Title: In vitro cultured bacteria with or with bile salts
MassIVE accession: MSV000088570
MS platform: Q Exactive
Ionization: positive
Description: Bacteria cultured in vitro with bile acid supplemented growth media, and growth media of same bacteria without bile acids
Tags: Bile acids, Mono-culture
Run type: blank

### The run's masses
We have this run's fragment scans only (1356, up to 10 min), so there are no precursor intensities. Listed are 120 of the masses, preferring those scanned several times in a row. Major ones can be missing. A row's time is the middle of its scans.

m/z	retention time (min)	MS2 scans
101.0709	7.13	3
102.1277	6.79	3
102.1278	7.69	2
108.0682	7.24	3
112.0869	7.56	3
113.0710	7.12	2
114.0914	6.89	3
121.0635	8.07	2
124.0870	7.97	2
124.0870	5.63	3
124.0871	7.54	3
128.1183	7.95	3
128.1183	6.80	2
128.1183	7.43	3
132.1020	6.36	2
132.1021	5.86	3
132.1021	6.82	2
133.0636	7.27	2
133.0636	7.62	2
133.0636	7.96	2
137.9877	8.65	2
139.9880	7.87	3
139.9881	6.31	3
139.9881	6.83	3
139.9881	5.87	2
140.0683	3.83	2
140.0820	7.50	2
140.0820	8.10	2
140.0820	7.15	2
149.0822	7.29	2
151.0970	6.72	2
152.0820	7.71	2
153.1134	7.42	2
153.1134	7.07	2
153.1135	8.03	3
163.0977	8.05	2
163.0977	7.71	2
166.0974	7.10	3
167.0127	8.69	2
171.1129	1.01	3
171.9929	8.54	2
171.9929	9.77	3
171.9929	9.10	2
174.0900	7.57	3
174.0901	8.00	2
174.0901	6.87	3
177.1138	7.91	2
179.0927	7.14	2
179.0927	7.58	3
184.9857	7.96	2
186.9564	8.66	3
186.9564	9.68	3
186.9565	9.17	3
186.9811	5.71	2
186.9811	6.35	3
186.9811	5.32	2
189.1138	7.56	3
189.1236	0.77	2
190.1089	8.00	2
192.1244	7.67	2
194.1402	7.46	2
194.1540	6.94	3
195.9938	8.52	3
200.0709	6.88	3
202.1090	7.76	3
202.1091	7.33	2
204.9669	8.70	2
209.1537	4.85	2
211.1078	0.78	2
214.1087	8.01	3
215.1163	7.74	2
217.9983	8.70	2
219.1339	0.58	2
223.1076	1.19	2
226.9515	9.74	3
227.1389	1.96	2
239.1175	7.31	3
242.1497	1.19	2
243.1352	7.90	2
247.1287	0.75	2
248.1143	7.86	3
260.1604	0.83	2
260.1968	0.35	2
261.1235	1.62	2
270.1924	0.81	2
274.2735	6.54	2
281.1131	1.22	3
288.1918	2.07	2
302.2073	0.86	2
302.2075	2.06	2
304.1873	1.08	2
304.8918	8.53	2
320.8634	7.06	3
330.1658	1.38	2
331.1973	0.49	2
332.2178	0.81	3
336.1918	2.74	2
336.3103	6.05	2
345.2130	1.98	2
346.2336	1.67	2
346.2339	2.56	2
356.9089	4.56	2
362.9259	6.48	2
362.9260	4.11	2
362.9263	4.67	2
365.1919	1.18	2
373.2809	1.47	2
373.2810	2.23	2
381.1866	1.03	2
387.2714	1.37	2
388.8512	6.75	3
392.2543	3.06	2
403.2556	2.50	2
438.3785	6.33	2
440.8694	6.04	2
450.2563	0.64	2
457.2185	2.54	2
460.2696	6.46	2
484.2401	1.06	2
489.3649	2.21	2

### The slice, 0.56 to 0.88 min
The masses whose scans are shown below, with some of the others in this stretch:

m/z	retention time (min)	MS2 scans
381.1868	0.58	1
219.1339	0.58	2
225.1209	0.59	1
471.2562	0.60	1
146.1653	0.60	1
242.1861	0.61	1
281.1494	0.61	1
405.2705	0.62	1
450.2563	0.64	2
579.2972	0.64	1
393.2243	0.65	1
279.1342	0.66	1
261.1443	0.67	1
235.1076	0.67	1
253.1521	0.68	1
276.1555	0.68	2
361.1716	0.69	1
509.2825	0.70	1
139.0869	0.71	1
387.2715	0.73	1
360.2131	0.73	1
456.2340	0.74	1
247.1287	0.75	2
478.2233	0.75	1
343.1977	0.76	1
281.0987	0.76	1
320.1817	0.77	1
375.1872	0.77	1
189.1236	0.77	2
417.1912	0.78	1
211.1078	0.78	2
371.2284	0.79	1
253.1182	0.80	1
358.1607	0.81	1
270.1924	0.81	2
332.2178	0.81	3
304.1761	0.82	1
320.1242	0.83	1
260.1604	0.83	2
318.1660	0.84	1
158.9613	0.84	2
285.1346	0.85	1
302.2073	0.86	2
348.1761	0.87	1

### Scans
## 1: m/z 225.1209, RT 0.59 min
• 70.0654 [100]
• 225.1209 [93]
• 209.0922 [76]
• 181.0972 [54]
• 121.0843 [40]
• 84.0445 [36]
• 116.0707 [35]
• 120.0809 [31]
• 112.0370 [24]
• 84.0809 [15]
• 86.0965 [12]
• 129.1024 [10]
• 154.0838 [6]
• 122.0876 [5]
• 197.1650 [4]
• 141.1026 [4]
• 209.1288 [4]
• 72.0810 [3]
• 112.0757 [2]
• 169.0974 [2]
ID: Ion C9H18N2NaO3+, likely [M+Na]+ of C9H18N2O3; structure open. A better scan would help confirm this. Confidence 0.71.
Assigned peaks:
225.1209 = precursor
154.0838 = C6H13NNaO2+
141.1026 = C7H13N2O+
129.1024 = C6H13N2O+
120.0809 = C8H10N+
116.0707 = C5H10NO2+
112.0370 = C3H7NNaO2+
86.0965 = C5H12N+
84.0809 = C5H10N+
84.0445 = C4H6NO+
70.0654 = C4H8N+

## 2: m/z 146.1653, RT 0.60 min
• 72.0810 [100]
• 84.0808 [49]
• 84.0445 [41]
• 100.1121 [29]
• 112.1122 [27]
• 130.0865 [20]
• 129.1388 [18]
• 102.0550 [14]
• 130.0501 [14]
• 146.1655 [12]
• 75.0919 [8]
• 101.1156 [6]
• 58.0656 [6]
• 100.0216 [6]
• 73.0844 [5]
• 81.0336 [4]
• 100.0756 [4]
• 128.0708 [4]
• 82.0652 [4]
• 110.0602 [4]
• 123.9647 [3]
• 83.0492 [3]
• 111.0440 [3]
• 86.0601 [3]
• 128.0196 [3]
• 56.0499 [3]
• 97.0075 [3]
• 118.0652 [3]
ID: [M+H]+ of C7H19N3; best candidate, uncertain: spermidine, NCCCCNCCCN. Some main peaks are unassigned, so the spectrum may be mixed.

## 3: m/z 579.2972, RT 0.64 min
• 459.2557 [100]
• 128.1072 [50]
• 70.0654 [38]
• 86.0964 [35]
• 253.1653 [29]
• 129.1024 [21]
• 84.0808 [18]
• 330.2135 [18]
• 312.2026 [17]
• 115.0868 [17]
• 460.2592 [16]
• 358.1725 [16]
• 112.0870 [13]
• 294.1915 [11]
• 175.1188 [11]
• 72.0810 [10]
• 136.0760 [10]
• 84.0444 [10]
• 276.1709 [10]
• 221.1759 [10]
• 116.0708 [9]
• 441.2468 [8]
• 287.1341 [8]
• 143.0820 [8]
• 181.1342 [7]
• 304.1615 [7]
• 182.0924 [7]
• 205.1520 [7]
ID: Fragments with one fitting formula: 143.0820 C6H11N2O2+, 136.0760 C8H10NO+, 129.1024 C6H13N2O+, 128.1072 C7H14NO+, 116.0708 C5H10NO2+, 115.0868 C5H11N2O+, 112.0870 C5H10N3+, 86.0964 C5H12N+, 84.0808 C5H10N+, 84.0444 C4H6NO+, 72.0810 C4H10N+, 70.0654 C4H8N+. Possible markers: 86.0964 (leucine or isoleucine immonium), 84.0808 (lysine or pipecolate immonium), 70.0654 (proline immonium).

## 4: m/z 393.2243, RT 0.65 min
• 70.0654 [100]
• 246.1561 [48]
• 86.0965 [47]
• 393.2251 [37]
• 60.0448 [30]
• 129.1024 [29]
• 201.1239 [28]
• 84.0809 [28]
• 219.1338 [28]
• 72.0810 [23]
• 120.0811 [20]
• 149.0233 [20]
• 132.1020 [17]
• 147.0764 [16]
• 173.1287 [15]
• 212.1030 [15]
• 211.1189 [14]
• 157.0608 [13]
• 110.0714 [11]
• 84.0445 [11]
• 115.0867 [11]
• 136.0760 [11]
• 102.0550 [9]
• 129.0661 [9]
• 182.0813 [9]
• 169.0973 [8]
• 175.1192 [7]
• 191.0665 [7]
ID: [M+H]+ of C18H28N6O4; a weak lead is Ala-Arg-Phe, CC(N)C(=O)NC(CCCN=C(N)N)C(=O)NC(Cc1ccccc1)C(=O)O or something close to it. Confidence 0.51.
Assigned peaks:
393.2251 = precursor
246.1561 = C9H20N5O3+
219.1338 = C9H19N2O4+
212.1030 = C9H14N3O3+
211.1189 = C9H15N4O2+
201.1239 = C9H17N2O3+
182.0813 = C9H12NO3+
175.1192 = C6H15N4O2+
173.1287 = C8H17N2O2+
169.0973 = C8H13N2O2+
157.0608 = C6H9N2O3+
149.0233 = C8H5O3+
147.0764 = C5H11N2O3+
136.0760 = C8H10NO+
132.1020 = C6H14NO2+
129.1024 = C6H13N2O+
129.0661 = C5H9N2O2+
120.0811 = C8H10N+
115.0867 = C5H11N2O+
110.0714 = C5H8N3+
102.0550 = C4H8NO2+
86.0965 = C5H12N+
84.0809 = C5H10N+
84.0445 = C4H6NO+
72.0810 = C4H10N+
70.0654 = C4H8N+
60.0448 = C2H6NO+
Candidates for C18H28N6O4 [M+H]+, with the chance of each:
Ala-Arg-Phe, CC(N)C(=O)NC(CCCN=C(N)N)C(=O)NC(Cc1ccccc1)C(=O)O (17%)
Phe-Ala-Arg, CC(NC(=O)C(N)Cc1ccccc1)C(=O)NC(CCCNC(=N)N)C(=O)O (12%)
other (71%)

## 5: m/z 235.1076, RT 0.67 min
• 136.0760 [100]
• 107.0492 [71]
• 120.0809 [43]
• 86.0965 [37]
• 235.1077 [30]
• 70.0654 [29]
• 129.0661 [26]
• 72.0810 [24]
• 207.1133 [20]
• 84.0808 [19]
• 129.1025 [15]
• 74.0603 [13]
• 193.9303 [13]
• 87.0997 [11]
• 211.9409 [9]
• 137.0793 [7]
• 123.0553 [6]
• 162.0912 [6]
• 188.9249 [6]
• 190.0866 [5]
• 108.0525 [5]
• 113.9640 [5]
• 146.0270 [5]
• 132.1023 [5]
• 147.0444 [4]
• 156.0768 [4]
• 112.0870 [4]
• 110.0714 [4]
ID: [M+H]+ of C12H14N2O3; a weak lead is cyclo(L-Tyr-Ala), CC1NC(=O)C(Cc2ccc(O)cc2)NC1=O or something close to it. Confidence 0.69. Class: Carboxylic acids and derivatives.
Assigned peaks:
235.1077 = precursor
207.1133 = C11H15N2O2+
190.0866 = C11H12NO2+
162.0912 = C10H12NO+
147.0444 = C9H7O2+
136.0760 = C8H10NO+
129.0661 = C5H9N2O2+
123.0553 = C6H7N2O+
120.0809 = C8H10N+
107.0492 = C7H7O+
84.0808 = C5H10N+
74.0603 = C3H8NO+
72.0810 = C4H10N+
70.0654 = C4H8N+

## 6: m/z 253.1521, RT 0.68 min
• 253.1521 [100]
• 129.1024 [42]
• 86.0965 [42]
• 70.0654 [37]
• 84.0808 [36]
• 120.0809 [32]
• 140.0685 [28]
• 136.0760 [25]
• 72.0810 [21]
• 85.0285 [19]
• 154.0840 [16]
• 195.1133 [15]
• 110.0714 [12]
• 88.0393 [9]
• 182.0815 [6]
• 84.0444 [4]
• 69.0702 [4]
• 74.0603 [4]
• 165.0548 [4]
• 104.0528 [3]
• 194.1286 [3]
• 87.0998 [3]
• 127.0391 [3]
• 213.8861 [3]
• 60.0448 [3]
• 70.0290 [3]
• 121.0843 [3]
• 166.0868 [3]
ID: Ion C11H22N2NaO3+, likely [M+Na]+ of C11H22N2O3; structure open. Confidence 0.88. Class: Carboxylic acids and derivatives.
Assigned peaks:
253.1521 = precursor
166.0868 = C9H12NO2+
154.0840 = C6H13NNaO2+
140.0685 = C5H11NNaO2+
136.0760 = C8H10NO+
129.1024 = C6H13N2O+
127.0391 = C6H7O3+
120.0809 = C8H10N+
88.0393 = C3H6NO2+
86.0965 = C5H12N+
85.0285 = C4H5O2+
84.0808 = C5H10N+
84.0444 = C4H6NO+
74.0603 = C3H8NO+
72.0810 = C4H10N+
70.0654 = C4H8N+
70.0290 = C3H4NO+
69.0702 = C5H9+
60.0448 = C2H6NO+

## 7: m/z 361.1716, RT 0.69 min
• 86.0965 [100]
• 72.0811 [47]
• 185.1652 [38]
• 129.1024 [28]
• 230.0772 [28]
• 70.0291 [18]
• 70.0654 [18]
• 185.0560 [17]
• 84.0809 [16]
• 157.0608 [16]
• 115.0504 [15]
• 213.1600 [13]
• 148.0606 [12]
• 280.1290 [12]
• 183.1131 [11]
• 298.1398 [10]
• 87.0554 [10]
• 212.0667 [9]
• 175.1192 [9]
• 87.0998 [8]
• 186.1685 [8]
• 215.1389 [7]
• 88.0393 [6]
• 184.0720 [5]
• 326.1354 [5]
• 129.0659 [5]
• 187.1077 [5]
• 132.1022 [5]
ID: [M+H]+ of C14H24N4O7; a weak lead is Leu-Asn-Asp, CC(C)CC(N)C(=O)NC(CC(N)=O)C(=O)NC(CC(=O)O)C(=O)O or something close to it. Confidence 0.51.
Assigned peaks:
326.1354 = C14H20N3O6+
298.1398 = C13H20N3O5+
280.1290 = C13H18N3O4+
230.0772 = C8H12N3O5+
215.1389 = C10H19N2O3+
213.1600 = C11H21N2O2+
212.0667 = C8H10N3O4+
187.1077 = C8H15N2O3+
185.1652 = C10H21N2O+
185.0560 = C7H9N2O4+
184.0720 = C7H10N3O3+
183.1131 = C9H15N2O2+
175.1192 = C6H15N4O2+
157.0608 = C6H9N2O3+
148.0606 = C5H10NO4+
132.1022 = C6H14NO2+
129.1024 = C6H13N2O+
129.0659 = C5H9N2O2+
115.0504 = C4H7N2O2+
88.0393 = C3H6NO2+
87.0554 = C3H7N2O+
86.0965 = C5H12N+
84.0809 = C5H10N+
72.0811 = C4H10N+
70.0654 = C4H8N+
70.0291 = C3H4NO+

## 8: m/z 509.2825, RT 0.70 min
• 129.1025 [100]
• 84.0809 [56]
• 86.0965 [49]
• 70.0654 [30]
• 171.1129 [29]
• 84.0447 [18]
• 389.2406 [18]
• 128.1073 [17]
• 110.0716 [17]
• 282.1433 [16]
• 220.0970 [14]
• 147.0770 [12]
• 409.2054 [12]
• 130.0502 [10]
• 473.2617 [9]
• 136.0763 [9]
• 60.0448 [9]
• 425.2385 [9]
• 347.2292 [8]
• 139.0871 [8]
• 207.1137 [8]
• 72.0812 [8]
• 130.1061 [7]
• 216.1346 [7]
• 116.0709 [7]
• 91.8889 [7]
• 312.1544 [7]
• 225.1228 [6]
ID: Tentative formulas, best first: C21H41N4O10+, score 0.10. Fragments with one fitting formula: 171.1129 C8H15N2O2+, 147.0770 C5H11N2O3+, 139.0871 C7H11N2O+, 136.0763 C8H10NO+, 130.0502 C5H8NO3+, 129.1025 C6H13N2O+, 128.1073 C7H14NO+, 116.0709 C5H10NO2+, 110.0716 C5H8N3+, 86.0965 C5H12N+, 84.0809 C5H10N+, 84.0447 C4H6NO+, 72.0812 C4H10N+, 70.0654 C4H8N+, 60.0448 C2H6NO+. Possible markers: 110.0716 (histidine immonium), 86.0965 (leucine or isoleucine immonium), 84.0809 (lysine or pipecolate immonium).

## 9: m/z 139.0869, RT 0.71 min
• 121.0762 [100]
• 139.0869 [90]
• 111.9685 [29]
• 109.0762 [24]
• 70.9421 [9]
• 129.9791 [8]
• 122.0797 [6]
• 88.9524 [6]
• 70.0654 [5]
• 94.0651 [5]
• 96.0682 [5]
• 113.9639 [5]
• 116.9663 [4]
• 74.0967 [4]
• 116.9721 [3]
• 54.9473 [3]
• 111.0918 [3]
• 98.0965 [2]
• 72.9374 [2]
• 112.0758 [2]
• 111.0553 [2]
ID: Ion C7H11N2O+, likely [M+H]+ of C7H10N2O; structure open. Confidence 0.86.
Assigned peaks:
139.0869 = precursor
121.0762 = C7H9N2+
109.0762 = C6H9N2+
94.0651 = C6H8N+
70.0654 = C4H8N+
Candidates for C7H10N2O [M+H]+, with the chance of each:
3-(2-methyl-1H-imidazol-5-yl)prop-2-en-1-ol, Cc1ncc(C=CCO)[nH]1 (8%)
3-(5-methyl-1H-imidazol-4-yl)prop-2-en-1-ol, Cc1[nH]cnc1C=CCO (7%)
other (85%)

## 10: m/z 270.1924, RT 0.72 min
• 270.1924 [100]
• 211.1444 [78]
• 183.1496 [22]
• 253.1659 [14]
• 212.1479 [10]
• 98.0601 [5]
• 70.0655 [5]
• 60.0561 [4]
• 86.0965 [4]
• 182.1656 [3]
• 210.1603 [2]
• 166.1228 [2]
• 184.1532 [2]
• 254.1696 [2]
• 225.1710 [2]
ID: [M+H]+ of C12H23N5O2; a weak lead is cyclo(L-Leu-Arg), CC(C)CC1NC(=O)C(CCCNC(=N)N)NC1=O or something close to it. Confidence 0.51.
Assigned peaks:
270.1924 = precursor
253.1659 = C12H21N4O2+
211.1444 = C11H19N2O2+
183.1496 = C10H19N2O+
98.0601 = C5H8NO+
86.0965 = C5H12N+
70.0655 = C4H8N+
Candidates for C12H23N5O2 [M+H]+, with the chance of each:
cyclo(L-Leu-Arg), CC(C)CC1NC(=O)C(CCCNC(=N)N)NC1=O (36%)
CCC(C)C1NC(=O)C(CCCNC(=N)N)NC1=O (in silico) (8%)
other (56%)

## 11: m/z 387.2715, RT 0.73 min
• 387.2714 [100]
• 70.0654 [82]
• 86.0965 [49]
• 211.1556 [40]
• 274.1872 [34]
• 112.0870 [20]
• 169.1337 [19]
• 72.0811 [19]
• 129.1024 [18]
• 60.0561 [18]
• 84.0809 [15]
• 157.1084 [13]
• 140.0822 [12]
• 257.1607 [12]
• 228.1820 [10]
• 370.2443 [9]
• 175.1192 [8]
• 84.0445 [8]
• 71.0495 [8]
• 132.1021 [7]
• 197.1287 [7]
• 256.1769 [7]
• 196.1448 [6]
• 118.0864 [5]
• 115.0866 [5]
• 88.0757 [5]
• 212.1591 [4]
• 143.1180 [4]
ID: Ion C17H35N6O4+, likely [M+H]+ of C17H34N6O4; structure open. Confidence 0.99.
Assigned peaks:
387.2714 = precursor
370.2443 = C17H32N5O4+
274.1872 = C11H24N5O3+
257.1607 = C11H21N4O3+
256.1769 = C11H22N5O2+
228.1820 = C10H22N5O+
211.1556 = C10H19N4O+
197.1287 = C10H17N2O2+
196.1448 = C10H18N3O+
175.1192 = C6H15N4O2+
169.1337 = C9H17N2O+
157.1084 = C6H13N4O+
143.1180 = C7H15N2O+
140.0822 = C6H10N3O+
132.1021 = C6H14NO2+
129.1024 = C6H13N2O+
118.0864 = C5H12NO2+
115.0866 = C5H11N2O+
112.0870 = C5H10N3+
88.0757 = C4H10NO+
86.0965 = C5H12N+
84.0809 = C5H10N+
84.0445 = C4H6NO+
72.0811 = C4H10N+
71.0495 = C4H7O+
70.0654 = C4H8N+
Candidates for C17H34N6O4 [M+H]+, with the chance of each:
Arg-Val-Ile, CCC(C)C(NC(=O)C(NC(=O)C(N)CCCN=C(N)N)C(C)C)C(=O)O (17%)
Arg-Val-Leu, CC(C)CC(NC(=O)C(NC(=O)C(N)CCCN=C(N)N)C(C)C)C(=O)O (9%)
other (74%)

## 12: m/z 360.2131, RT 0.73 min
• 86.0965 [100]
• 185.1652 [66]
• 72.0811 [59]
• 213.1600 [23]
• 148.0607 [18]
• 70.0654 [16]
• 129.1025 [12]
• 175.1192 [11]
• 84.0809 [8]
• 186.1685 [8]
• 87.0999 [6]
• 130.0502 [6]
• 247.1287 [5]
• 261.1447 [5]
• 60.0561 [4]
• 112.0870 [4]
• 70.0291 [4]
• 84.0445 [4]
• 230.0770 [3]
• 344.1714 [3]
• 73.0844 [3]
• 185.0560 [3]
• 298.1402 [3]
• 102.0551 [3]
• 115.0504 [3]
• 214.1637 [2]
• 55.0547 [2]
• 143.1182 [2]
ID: Ion C16H30N3O6+, likely [M+H]+ of C16H29N3O6; structure open. Confidence 0.97.
Assigned peaks:
261.1447 = C11H21N2O5+
247.1287 = C10H19N2O5+
213.1600 = C11H21N2O2+
185.1652 = C10H21N2O+
148.0607 = C5H10NO4+
130.0502 = C5H8NO3+
129.1025 = C6H13N2O+
112.0870 = C5H10N3+
86.0965 = C5H12N+
84.0809 = C5H10N+
84.0445 = C4H6NO+
72.0811 = C4H10N+
70.0654 = C4H8N+
70.0291 = C3H4NO+
Candidates for C16H29N3O6 [M+H]+, with the chance of each:
Val-Ile-Glu, CCC(C)C(NC(=O)C(N)C(C)C)C(=O)NC(CCC(=O)O)C(=O)O (6%)
Leu-Val-Glu, CC(C)CC(N)C(=O)NC(C(=O)NC(CCC(=O)O)C(=O)O)C(C)C (4%)
Ile-Val-Glu, CCC(C)C(N)C(=O)NC(C(=O)NC(CCC(=O)O)C(=O)O)C(C)C (4%)
other (86%)

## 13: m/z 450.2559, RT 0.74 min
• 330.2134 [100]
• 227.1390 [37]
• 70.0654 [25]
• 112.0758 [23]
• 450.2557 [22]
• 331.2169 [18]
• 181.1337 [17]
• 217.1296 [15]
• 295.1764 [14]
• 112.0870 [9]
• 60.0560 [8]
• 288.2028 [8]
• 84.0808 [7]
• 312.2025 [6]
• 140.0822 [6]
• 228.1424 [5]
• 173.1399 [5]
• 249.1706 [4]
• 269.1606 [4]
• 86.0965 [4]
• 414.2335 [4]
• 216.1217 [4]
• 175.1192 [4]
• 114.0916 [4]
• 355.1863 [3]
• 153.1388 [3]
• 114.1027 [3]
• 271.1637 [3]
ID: Tentative composition C18H36N5O8+. Confidence 0.52.
Assigned peaks:
450.2557 = precursor
330.2134 = C14H28N5O4+
295.1764 = C13H27O7+
288.2028 = C12H26N5O3+
249.1706 = C12H25O5+
227.1390 = C11H19N2O3+
217.1296 = C8H17N4O3+
181.1337 = C10H17N2O+
173.1399 = C7H17N4O+
140.0822 = C6H10N3O+
112.0870 = C5H10N3+
112.0758 = C6H10NO+
84.0808 = C5H10N+
70.0654 = C4H8N+

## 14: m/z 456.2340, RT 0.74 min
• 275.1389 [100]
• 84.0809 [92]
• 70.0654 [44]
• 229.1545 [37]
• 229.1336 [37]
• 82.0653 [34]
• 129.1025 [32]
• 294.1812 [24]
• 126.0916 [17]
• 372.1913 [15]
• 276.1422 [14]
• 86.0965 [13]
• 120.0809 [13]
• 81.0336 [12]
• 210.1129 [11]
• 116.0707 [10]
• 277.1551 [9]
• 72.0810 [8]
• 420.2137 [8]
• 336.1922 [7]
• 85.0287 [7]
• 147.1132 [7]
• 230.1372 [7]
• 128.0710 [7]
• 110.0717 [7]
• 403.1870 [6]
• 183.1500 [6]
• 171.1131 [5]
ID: Tentative composition C21H34N3O8+. Confidence 0.56.
Assigned peaks:
420.2137 = C21H30N3O6+
403.1870 = C21H27N2O6+
372.1913 = C20H26N3O4+
336.1922 = C17H26N3O4+
294.1812 = C15H24N3O3+
277.1551 = C15H21N2O3+
275.1389 = C15H19N2O3+
229.1545 = C11H21N2O3+
229.1336 = C14H17N2O+
210.1129 = C11H16NO3+
183.1500 = C10H19N2O+
171.1131 = C8H15N2O2+
147.1132 = C6H15N2O2+
129.1025 = C6H13N2O+
128.0710 = C6H10NO2+
126.0916 = C7H12NO+
120.0809 = C8H10N+
116.0707 = C5H10NO2+
110.0717 = C5H8N3+
86.0965 = C5H12N+
85.0287 = C4H5O2+
84.0809 = C5H10N+
82.0653 = C5H8N+
81.0336 = C5H5O+
72.0810 = C4H10N+
70.0654 = C4H8N+

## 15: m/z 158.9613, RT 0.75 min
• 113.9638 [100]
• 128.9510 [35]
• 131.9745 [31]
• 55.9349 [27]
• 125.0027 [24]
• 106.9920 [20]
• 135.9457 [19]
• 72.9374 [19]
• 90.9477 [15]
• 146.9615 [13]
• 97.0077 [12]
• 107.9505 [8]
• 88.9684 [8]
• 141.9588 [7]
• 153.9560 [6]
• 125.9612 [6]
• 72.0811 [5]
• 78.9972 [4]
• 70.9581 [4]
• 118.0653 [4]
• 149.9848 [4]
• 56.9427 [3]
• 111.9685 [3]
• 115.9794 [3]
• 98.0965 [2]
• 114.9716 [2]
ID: Reads as salt cluster ion. Confidence 0.80.

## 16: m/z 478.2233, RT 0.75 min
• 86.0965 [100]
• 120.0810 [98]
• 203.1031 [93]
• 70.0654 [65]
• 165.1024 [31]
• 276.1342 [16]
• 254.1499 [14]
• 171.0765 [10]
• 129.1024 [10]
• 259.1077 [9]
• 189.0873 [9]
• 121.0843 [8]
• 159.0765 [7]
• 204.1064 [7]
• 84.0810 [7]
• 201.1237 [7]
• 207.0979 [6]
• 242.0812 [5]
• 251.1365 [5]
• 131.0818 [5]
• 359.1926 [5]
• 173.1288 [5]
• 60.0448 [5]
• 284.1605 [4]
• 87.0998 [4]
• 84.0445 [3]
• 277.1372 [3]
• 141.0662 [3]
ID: Fragments with one fitting formula: 171.0765 C7H11N2O3+, 165.1024 C9H13N2O+, 159.0765 C6H11N2O3+, 129.1024 C6H13N2O+, 120.0810 C8H10N+, 86.0965 C5H12N+, 84.0810 C5H10N+, 70.0654 C4H8N+. Possible markers: 120.0810 (phenylalanine immonium), 86.0965 (leucine or isoleucine immonium), 70.0654 (proline immonium).

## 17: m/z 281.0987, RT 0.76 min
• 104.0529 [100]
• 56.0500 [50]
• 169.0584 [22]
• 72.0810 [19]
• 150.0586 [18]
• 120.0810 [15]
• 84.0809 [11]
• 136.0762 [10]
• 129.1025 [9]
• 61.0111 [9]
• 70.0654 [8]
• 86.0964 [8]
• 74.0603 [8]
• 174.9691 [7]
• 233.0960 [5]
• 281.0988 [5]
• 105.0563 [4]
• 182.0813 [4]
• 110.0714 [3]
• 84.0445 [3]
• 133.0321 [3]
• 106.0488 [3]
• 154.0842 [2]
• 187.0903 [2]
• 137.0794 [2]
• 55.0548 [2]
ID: [M+H]+ of C10H20N2O3S2; probably H-met-met-oh, CSCCC(N)C(=O)NC(CCSC)C(=O)O or a near isomer. Confidence 0.76.
Assigned peaks:
281.0988 = precursor
233.0960 = C9H17N2O3S+
150.0586 = C5H12NO2S+
136.0762 = C8H10NO+
129.1025 = C6H13N2O+
120.0810 = C8H10N+
104.0529 = C4H10NS+
86.0964 = C5H12N+
84.0809 = C5H10N+
74.0603 = C3H8NO+
72.0810 = C4H10N+
70.0654 = C4H8N+
61.0111 = C2H5S+
56.0500 = C3H6N+

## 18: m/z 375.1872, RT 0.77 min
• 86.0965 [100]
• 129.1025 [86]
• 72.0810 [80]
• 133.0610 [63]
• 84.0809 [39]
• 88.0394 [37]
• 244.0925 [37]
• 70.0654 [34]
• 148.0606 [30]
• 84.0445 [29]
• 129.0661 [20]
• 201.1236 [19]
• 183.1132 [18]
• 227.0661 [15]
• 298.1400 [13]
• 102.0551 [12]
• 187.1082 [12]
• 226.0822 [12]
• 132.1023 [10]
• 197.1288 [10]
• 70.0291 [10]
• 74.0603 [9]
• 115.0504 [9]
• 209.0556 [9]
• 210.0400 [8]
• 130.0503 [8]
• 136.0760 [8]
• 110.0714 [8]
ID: [M+H]+ of C15H26N4O7; a weak lead is Leu-Asp-Gln, CC(C)CC(N)C(=O)NC(CC(=O)O)C(=O)NC(CCC(N)=O)C(=O)O or something close to it. Confidence 0.52.
Assigned peaks:
298.1400 = C13H20N3O5+
244.0925 = C9H14N3O5+
227.0661 = C9H11N2O5+
226.0822 = C9H12N3O4+
201.1236 = C9H17N2O3+
197.1288 = C10H17N2O2+
187.1082 = C8H15N2O3+
183.1132 = C9H15N2O2+
148.0606 = C5H10NO4+
136.0760 = C8H10NO+
133.0610 = C4H9N2O3+
132.1023 = C6H14NO2+
130.0503 = C5H8NO3+
129.1025 = C6H13N2O+
129.0661 = C5H9N2O2+
115.0504 = C4H7N2O2+
110.0714 = C5H8N3+
102.0551 = C4H8NO2+
88.0394 = C3H6NO2+
86.0965 = C5H12N+
84.0809 = C5H10N+
84.0445 = C4H6NO+
74.0603 = C3H8NO+
72.0810 = C4H10N+
70.0654 = C4H8N+
70.0291 = C3H4NO+

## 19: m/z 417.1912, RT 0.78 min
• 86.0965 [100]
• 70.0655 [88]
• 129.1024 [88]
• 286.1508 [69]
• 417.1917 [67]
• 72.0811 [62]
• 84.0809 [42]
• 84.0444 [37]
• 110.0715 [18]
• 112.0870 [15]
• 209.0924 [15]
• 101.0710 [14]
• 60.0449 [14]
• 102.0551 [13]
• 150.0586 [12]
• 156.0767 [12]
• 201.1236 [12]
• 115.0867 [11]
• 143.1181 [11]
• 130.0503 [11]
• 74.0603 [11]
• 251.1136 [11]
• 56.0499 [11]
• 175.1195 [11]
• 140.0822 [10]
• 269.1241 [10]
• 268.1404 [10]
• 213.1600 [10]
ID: Tentative formulas, best first: C16H29N6O5S+, score 0.25. Fragments with one fitting formula: 156.0767 C6H10N3O2+, 143.1181 C7H15N2O+, 140.0822 C6H10N3O+, 130.0503 C5H8NO3+, 129.1024 C6H13N2O+, 115.0867 C5H11N2O+, 112.0870 C5H10N3+, 110.0715 C5H8N3+, 102.0551 C4H8NO2+, 101.0710 C4H9N2O+, 86.0965 C5H12N+, 84.0809 C5H10N+, 84.0444 C4H6NO+, 74.0603 C3H8NO+, 72.0811 C4H10N+, 70.0655 C4H8N+, 60.0449 C2H6NO+, 56.0499 C3H6N+. Possible markers: 110.0715 (histidine immonium), 86.0965 (leucine or isoleucine immonium), 84.0809 (lysine or pipecolate immonium).

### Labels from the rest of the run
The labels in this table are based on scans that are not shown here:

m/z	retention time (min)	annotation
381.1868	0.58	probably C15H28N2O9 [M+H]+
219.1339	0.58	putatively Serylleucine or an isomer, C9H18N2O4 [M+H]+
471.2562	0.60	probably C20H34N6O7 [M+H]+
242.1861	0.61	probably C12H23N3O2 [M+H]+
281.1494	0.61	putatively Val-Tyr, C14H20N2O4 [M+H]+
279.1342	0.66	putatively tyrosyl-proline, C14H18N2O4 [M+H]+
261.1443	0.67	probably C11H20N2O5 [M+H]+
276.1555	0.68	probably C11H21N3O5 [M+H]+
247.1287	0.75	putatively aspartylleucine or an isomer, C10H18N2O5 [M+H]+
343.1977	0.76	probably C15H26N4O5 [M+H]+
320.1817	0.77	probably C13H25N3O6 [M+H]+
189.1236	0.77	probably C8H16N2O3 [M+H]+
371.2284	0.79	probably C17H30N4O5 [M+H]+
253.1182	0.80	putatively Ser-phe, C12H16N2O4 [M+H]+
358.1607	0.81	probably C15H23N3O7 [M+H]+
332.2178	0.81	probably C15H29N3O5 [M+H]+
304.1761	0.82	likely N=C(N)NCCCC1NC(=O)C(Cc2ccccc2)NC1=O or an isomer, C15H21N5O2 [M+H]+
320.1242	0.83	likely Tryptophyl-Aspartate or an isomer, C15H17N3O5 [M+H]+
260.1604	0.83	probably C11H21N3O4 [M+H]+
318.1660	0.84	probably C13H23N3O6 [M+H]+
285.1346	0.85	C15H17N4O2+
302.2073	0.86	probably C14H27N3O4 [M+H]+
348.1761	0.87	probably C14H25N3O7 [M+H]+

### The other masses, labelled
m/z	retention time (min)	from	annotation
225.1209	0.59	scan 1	probably C9H18N2O3 [M+Na]+
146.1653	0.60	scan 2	tentatively spermidine, C7H19N3 [M+H]+ (the spectrum may be mixed)
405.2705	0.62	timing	probably [2M+H]+ of the molecule that gives 225.1209 (C9H18N2O3)
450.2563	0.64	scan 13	tentatively C18H36N5O8+
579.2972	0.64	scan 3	unknown
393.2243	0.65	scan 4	tentatively Ala-Arg-Phe or an isomer, C18H28N6O4 [M+H]+
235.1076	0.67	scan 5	tentatively cyclo(L-Tyr-Ala) or an isomer, C12H14N2O3 [M+H]+
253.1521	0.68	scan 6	probably C11H22N2O3 [M+Na]+
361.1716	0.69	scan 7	tentatively Leu-Asn-Asp or an isomer, C14H24N4O7 [M+H]+
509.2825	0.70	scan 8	unknown
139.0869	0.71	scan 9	probably C7H10N2O [M+H]+
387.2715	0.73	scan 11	probably C17H34N6O4 [M+H]+
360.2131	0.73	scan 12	probably C16H29N3O6 [M+H]+
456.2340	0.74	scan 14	tentatively C21H34N3O8+
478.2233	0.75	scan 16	unknown
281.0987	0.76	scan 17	likely H-met-met-oh or an isomer, C10H20N2O3S2 [M+H]+
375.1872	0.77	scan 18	tentatively Leu-Asp-Gln or an isomer, C15H26N4O7 [M+H]+
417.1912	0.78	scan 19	unknown
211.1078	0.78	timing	probably [M+H-2H2O]+ of the molecule that gives 247.1287 (putatively aspartylleucine or an isomer)
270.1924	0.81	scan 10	tentatively cyclo(L-Leu-Arg) or an isomer, C12H23N5O2 [M+H]+
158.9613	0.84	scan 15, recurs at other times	probably a salt cluster ion (perhaps background, or a peak's tail)

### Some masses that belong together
- At 0.59 min, 2 masses probably come from one molecule, C9H18N2O3: 225.1209 [M+Na]+ and 405.2705 [2M+H]+.
- At 0.75 min, 2 masses probably come from one molecule, putatively aspartylleucine or an isomer (C10H18N2O5): 247.1287 [M+H]+ and 211.1078 [M+H-2H2O]+.